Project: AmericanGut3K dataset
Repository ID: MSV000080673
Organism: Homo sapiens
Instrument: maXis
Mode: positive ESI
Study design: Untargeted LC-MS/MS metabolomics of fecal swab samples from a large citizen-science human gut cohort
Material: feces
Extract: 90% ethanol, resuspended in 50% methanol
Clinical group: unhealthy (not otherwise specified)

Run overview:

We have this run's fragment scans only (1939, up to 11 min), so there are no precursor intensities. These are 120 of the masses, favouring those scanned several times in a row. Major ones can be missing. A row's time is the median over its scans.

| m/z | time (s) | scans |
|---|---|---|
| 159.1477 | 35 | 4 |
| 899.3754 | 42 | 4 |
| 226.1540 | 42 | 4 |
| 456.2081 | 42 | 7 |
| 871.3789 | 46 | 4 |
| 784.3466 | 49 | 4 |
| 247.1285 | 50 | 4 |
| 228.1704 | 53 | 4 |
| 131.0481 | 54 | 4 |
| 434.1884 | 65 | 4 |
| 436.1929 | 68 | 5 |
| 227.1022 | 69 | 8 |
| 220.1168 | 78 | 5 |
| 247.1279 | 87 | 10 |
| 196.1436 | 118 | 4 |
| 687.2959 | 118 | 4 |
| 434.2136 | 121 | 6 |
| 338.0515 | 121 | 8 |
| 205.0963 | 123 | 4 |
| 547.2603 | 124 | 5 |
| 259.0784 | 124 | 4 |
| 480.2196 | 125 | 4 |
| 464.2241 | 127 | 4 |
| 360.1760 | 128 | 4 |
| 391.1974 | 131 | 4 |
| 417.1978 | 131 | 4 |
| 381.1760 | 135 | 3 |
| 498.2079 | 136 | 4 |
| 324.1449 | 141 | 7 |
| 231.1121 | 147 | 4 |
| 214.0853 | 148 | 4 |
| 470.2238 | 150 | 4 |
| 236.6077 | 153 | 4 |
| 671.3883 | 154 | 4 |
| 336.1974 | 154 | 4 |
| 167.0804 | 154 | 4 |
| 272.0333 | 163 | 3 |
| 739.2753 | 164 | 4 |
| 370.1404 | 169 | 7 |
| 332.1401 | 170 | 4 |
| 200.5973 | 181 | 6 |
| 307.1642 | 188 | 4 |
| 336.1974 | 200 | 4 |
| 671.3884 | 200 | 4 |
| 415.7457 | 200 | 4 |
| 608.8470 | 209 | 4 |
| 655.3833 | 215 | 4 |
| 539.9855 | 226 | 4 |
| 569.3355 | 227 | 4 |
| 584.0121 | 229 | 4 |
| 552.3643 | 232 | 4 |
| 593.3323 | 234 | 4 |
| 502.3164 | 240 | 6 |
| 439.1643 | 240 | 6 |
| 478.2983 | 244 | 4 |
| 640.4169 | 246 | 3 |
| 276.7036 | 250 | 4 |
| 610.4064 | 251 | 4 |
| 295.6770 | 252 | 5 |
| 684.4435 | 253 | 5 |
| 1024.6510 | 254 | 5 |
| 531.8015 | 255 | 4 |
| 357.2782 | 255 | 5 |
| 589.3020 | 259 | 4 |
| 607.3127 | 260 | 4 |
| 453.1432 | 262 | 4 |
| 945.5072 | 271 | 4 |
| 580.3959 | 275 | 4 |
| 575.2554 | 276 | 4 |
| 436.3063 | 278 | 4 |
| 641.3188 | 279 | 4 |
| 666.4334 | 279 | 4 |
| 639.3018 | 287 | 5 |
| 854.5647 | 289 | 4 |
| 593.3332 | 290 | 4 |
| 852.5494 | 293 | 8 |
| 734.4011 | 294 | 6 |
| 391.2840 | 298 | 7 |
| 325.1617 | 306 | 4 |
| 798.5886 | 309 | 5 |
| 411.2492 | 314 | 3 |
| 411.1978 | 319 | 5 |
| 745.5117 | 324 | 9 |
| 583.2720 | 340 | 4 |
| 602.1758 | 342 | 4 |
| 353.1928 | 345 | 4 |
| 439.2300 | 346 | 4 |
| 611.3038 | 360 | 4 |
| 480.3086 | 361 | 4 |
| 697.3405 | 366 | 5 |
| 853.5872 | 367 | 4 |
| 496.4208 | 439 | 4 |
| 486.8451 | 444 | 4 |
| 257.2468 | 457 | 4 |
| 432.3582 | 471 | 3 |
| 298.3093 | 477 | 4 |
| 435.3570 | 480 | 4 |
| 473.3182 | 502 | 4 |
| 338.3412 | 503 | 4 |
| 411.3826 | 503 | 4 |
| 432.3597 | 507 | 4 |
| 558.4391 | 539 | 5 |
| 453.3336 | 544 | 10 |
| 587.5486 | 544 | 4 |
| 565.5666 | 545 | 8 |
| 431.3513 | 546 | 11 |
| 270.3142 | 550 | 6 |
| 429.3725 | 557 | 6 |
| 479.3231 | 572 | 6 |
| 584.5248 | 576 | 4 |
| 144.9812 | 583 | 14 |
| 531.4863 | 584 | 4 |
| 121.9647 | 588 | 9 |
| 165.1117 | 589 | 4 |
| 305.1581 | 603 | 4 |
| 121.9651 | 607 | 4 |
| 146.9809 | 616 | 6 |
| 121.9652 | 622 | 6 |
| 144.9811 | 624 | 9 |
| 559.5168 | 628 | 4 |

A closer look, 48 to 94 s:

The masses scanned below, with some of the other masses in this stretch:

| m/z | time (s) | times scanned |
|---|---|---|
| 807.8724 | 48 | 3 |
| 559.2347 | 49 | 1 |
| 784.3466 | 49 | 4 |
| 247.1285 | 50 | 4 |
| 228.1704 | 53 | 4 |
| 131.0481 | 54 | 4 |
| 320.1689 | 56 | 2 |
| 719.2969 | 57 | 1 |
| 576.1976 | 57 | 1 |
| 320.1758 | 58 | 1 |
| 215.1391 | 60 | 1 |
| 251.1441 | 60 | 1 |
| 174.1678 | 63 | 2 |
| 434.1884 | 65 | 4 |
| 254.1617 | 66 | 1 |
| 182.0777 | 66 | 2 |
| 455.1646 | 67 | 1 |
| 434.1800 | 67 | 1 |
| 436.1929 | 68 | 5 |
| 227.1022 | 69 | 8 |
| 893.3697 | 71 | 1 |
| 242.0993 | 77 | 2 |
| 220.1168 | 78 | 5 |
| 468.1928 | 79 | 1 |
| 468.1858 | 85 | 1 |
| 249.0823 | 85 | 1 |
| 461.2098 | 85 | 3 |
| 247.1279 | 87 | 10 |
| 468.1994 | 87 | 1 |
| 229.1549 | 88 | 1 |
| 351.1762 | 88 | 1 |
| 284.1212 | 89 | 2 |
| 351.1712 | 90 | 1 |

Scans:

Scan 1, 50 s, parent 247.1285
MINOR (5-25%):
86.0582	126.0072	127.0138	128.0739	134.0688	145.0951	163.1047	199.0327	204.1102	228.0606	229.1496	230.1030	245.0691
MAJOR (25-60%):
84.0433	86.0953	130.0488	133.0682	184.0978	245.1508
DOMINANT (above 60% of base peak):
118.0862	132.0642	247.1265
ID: Best ion formula, uncertain: C10H19N2O5+.
Peak formulas, by exact mass:
  84.0433: C4H6NO+
  86.0582: C4H8NO+
  86.0953: C5H12N+
  118.0862: C5H12NO2+
  127.0138: C4H3N2O3+
  130.0488: C5H8NO3+
  132.0642: C5H10NO3+
  145.0951: C6H13N2O2+
  230.1030: C10H16NO5+ loss of NH3
  247.1265: C10H19N2O5+ precursor
Candidates for C10H18N2O5 [M+H]+, with the chance of each:
  2-amino-5-[[(1S)-1-carboxybutyl]amino]-5-oxopentanoic acid, CCCC(NC(=O)CCC(N)C(=O)O)C(=O)O, p=0.32
  gamma-glutamylvaline, CC(C)C(NC(=O)CCC(N)C(=O)O)C(=O)O, p=0.26
  other, p=0.42

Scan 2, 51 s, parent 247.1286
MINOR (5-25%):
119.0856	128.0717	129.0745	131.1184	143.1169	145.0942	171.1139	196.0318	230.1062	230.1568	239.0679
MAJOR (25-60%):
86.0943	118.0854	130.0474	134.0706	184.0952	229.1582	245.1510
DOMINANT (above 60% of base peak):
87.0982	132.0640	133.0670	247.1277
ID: Best ion formula, uncertain: C10H19N2O5+. This scan alone may not settle the call.

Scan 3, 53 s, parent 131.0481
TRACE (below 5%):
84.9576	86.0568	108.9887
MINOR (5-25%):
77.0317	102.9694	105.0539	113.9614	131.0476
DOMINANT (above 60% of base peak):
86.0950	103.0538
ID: Mass differences fit CO to 103.0538. Fragments with one fitting formula: 103.0538 C8H7+.

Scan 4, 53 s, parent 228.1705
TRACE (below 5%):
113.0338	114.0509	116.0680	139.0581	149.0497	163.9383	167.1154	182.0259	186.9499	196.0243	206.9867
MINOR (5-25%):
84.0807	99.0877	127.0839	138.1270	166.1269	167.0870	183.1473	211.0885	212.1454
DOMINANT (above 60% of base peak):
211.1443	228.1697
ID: Best ion formula, uncertain: C11H22N3O2+.
Peak formulas, by exact mass:
  84.0807: C5H10N+
  113.0338: C4H5N2O2+
  138.1270: C9H16N+ loss of C2H6N2O2
  167.1154: C9H15N2O+ loss of C2H7NO
  183.1473: C10H19N2O+ loss of CH3NO
  211.1443: C11H19N2O2+ loss of NH3
  228.1697: C11H22N3O2+ precursor
Candidates for C11H18N2O2 [M+NH4]+, with the chance of each:
  Cyclo(proline-leucine), CC(C)CC1NC(=O)C2CCCN2C1=O, p=0.26
  other, p=0.74

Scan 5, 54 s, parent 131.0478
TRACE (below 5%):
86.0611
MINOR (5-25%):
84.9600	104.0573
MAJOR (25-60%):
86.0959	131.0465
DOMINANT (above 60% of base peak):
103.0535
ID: Mass differences fit CO to 103.0535. Fragments with one fitting formula: 103.0535 C8H7+.

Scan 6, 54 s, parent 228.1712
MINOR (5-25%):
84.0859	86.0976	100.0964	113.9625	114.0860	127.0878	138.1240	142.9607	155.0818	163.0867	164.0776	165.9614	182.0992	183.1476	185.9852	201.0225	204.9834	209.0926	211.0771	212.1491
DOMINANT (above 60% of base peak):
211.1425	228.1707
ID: Best ion formula, uncertain: C11H22N3O2+. This spectrum alone may not be enough to confirm it.
Peak formulas, by exact mass:
  155.0818: C7H11N2O2+ loss of C4H11N
  183.1476: C10H19N2O+ loss of CH3NO
  211.1425: C11H19N2O2+ loss of NH3
  228.1707: C11H22N3O2+ precursor

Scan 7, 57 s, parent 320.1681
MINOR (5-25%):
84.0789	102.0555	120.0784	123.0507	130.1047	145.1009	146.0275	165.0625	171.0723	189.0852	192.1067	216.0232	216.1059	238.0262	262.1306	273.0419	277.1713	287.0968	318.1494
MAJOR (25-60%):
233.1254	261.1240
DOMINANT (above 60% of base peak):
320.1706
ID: Fragments with one fitting formula: 145.1009 C11H13+, 102.0555 C4H8NO2+, 84.0789 C5H10N+.

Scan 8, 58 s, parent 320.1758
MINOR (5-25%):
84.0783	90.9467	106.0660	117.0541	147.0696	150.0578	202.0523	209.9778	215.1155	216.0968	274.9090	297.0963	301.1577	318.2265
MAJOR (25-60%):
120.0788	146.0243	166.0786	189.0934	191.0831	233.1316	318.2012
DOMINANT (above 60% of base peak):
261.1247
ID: Fragments with one fitting formula: 117.0541 C5H9O3+.

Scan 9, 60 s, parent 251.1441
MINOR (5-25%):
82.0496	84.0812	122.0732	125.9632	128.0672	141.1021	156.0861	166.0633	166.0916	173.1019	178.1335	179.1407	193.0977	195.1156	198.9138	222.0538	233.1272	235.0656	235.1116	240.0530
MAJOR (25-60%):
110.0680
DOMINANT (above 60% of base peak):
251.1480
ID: Fragments with one fitting formula: 84.0812 C5H10N+.

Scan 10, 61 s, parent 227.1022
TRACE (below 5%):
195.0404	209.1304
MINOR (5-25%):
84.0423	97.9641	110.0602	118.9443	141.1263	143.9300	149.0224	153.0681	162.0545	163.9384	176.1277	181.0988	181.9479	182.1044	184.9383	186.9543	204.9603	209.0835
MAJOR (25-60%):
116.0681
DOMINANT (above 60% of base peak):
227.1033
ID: Composition C10H15N2O4+; not identified further. This scan alone may not settle the call.

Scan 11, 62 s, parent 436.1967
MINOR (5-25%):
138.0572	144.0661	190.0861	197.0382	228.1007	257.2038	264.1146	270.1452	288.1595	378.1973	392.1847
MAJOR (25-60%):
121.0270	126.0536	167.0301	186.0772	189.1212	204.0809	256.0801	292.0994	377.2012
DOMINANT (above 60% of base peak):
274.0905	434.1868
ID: Best ion formula, uncertain: C22H30NO8+.
Peak formulas, by exact mass:
  121.0270: C7H5O2+
  126.0536: C6H8NO2+
  144.0661: C6H10NO3+
  190.0861: C11H12NO2+
  204.0809: C15H10N+
  228.1007: C14H14NO2+
  256.0801: C11H14NO6+
  274.0905: C11H16NO7+
  288.1595: C17H22NO3+
  292.0994: C11H18NO8+

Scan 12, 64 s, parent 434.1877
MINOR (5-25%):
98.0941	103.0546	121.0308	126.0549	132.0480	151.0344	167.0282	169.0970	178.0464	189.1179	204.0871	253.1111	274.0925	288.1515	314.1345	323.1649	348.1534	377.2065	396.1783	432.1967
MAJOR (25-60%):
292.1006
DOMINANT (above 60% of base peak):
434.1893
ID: Fragments with one fitting formula: 103.0546 C8H7+.

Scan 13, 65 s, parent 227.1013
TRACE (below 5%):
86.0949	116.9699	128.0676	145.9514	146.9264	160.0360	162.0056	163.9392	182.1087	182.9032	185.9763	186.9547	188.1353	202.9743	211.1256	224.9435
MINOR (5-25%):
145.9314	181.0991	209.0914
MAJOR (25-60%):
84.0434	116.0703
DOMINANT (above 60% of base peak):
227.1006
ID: Ion C10H15N2O4+, likely [M+H]+ of C10H14N2O4; structure open. Class: Carboxylic acids and derivatives. This scan alone may not settle the call.
Peak formulas, by exact mass:
  84.0434: C4H6NO+
  86.0949: C5H12N+
  116.0703: C5H10NO2+
  209.0914: C10H13N2O3+ loss of H2O
  227.1006: C10H15N2O4+ precursor

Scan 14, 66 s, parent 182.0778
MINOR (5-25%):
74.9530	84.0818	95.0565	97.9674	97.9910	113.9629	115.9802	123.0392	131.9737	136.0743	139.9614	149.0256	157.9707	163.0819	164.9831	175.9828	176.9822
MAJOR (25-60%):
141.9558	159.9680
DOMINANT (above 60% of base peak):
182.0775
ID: Likely inorganic or metal-containing ion.

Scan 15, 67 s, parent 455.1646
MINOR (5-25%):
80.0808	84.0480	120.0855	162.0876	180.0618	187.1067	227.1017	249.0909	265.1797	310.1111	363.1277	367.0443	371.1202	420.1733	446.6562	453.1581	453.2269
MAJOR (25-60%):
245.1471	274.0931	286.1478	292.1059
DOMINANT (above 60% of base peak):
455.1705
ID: Unknown.

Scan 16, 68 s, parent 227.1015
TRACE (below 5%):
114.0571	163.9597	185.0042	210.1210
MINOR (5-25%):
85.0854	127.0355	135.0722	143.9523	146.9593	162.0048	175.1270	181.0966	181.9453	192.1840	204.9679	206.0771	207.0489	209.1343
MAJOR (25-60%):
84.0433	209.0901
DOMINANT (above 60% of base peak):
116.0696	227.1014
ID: Ion C10H15N2O4+, likely [M+H]+ of C10H14N2O4; structure open. Class: Carboxylic acids and derivatives. This scan alone may not settle the call.
Peak formulas, by exact mass:
  84.0433: C4H6NO+
  116.0696: C5H10NO2+
  181.0966: C9H13N2O2+ loss of CH2O2
  209.0901: C10H13N2O3+ loss of H2O
  227.1014: C10H15N2O4+ precursor

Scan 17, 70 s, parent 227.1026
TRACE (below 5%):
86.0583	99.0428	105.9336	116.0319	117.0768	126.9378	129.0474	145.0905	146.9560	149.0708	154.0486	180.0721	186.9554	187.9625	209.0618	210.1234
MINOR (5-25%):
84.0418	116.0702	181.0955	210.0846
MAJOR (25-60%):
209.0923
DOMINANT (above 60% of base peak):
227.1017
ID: Ion C10H15N2O4+, likely [M+H]+ of C10H14N2O4; structure open. Class: Carboxylic acids and derivatives. This scan alone may not settle the call.
Peak formulas, by exact mass:
  86.0583: C4H8NO+
  99.0428: C5H7O2+
  116.0702: C5H10NO2+
  149.0708: C8H9N2O+ loss of C2H6O3
  154.0486: C7H8NO3+ loss of C3H7NO
  181.0955: C9H13N2O2+ loss of CH2O2
  209.0923: C10H13N2O3+ loss of H2O
  227.1017: C10H15N2O4+ precursor

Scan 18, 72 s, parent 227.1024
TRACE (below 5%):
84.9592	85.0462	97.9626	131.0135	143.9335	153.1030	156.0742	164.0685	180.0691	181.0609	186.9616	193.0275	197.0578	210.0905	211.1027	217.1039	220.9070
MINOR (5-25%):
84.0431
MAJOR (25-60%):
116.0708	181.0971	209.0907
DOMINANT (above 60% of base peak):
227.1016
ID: [M+H]+ of C10H14N2O4; a weak lead is PyroGlu-Pro, O=C1CCC(C(=O)N2CCCC2C(=O)O)N1 or something close to it. Class: Carboxylic acids and derivatives.
Peak formulas, by exact mass:
  84.0431: C4H6NO+
  116.0708: C5H10NO2+
  164.0685: C9H10NO2+ loss of CH5NO2
  181.0971: C9H13N2O2+ loss of CH2O2
  209.0907: C10H13N2O3+ loss of H2O
  227.1016: C10H15N2O4+ precursor

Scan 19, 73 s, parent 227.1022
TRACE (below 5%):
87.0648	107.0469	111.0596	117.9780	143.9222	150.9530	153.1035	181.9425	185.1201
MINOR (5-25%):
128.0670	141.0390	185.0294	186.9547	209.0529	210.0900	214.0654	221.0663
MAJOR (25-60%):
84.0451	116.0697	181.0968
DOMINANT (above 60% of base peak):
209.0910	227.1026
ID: Ion C10H15N2O4+, likely [M+H]+ of C10H14N2O4; structure open. This scan alone may not settle the call.
Peak formulas, by exact mass:
  84.0451: C4H6NO+
  116.0697: C5H10NO2+
  181.0968: C9H13N2O2+ loss of CH2O2
  209.0910: C10H13N2O3+ loss of H2O
  227.1026: C10H15N2O4+ precursor

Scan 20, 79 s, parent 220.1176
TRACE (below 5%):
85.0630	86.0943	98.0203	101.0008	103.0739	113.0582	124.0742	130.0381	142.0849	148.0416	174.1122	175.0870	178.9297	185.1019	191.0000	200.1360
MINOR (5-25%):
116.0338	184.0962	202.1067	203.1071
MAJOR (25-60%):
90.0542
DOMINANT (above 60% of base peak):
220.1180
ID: Level 3: C9H17NO5 | [M+H]+ | pantothenic acid or isomer | CC(C)(CO)C(O)C(=O)NCCC(=O)O.
Peak formulas, by exact mass:
  90.0542: C3H8NO2+
  103.0739: C5H11O2+
  116.0338: C4H6NO3+
  124.0742: C7H10NO+
  174.1122: C8H16NO3+ loss of CH2O2
  184.0962: C9H14NO3+ loss of 2 H2O
  202.1067: C9H16NO4+ loss of H2O
  220.1180: C9H18NO5+ precursor

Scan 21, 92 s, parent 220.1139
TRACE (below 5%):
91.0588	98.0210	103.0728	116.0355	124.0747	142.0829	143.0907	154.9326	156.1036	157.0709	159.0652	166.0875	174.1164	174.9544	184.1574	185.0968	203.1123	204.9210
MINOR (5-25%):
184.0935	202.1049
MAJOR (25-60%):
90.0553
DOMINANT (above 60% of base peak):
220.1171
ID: Mass differences fit 2 H2O to 184.0935. Fragments with one fitting formula: 143.0907 C5H11N4O+.

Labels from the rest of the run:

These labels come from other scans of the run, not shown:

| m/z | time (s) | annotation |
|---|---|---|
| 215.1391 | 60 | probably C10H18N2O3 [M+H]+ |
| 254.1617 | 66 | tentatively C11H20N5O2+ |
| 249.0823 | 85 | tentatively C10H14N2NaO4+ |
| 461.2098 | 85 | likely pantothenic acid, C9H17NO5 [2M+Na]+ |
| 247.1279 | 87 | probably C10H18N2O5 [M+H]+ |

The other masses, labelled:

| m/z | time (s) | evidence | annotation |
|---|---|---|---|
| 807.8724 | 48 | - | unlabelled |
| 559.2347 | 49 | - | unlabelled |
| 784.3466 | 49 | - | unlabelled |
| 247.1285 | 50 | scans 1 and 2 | tentatively C10H19N2O5+ |
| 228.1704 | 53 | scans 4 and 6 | tentatively C11H22N3O2+ |
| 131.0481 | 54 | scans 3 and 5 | unlabelled |
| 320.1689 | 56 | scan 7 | unlabelled |
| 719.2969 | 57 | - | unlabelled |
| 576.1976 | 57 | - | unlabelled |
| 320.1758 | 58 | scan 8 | unlabelled |
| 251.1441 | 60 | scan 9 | unlabelled |
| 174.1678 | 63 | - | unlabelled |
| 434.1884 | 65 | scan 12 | unlabelled |
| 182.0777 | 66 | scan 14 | probably an inorganic or metal-containing ion |
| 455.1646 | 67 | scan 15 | unlabelled |
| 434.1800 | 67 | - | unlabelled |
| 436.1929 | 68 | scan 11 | tentatively C22H30NO8+ |
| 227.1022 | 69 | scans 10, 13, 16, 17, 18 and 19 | tentatively PyroGlu-Pro or an isomer, C10H14N2O4 [M+H]+ |
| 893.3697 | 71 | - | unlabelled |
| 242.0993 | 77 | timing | probably [M+Na]+ of the molecule that gives 220.1168 (tentatively pantothenic acid or an isomer) |
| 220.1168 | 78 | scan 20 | tentatively pantothenic acid or an isomer, C9H17NO5 [M+H]+ |
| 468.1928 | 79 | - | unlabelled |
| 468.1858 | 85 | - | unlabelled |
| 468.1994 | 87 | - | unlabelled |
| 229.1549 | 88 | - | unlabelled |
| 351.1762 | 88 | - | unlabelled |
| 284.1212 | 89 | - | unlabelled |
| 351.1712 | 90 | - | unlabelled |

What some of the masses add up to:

- At 78 s, 2 masses probably come from one molecule, tentatively pantothenic acid or an isomer (C9H17NO5): 220.1168 [M+H]+ and 242.0993 [M+Na]+.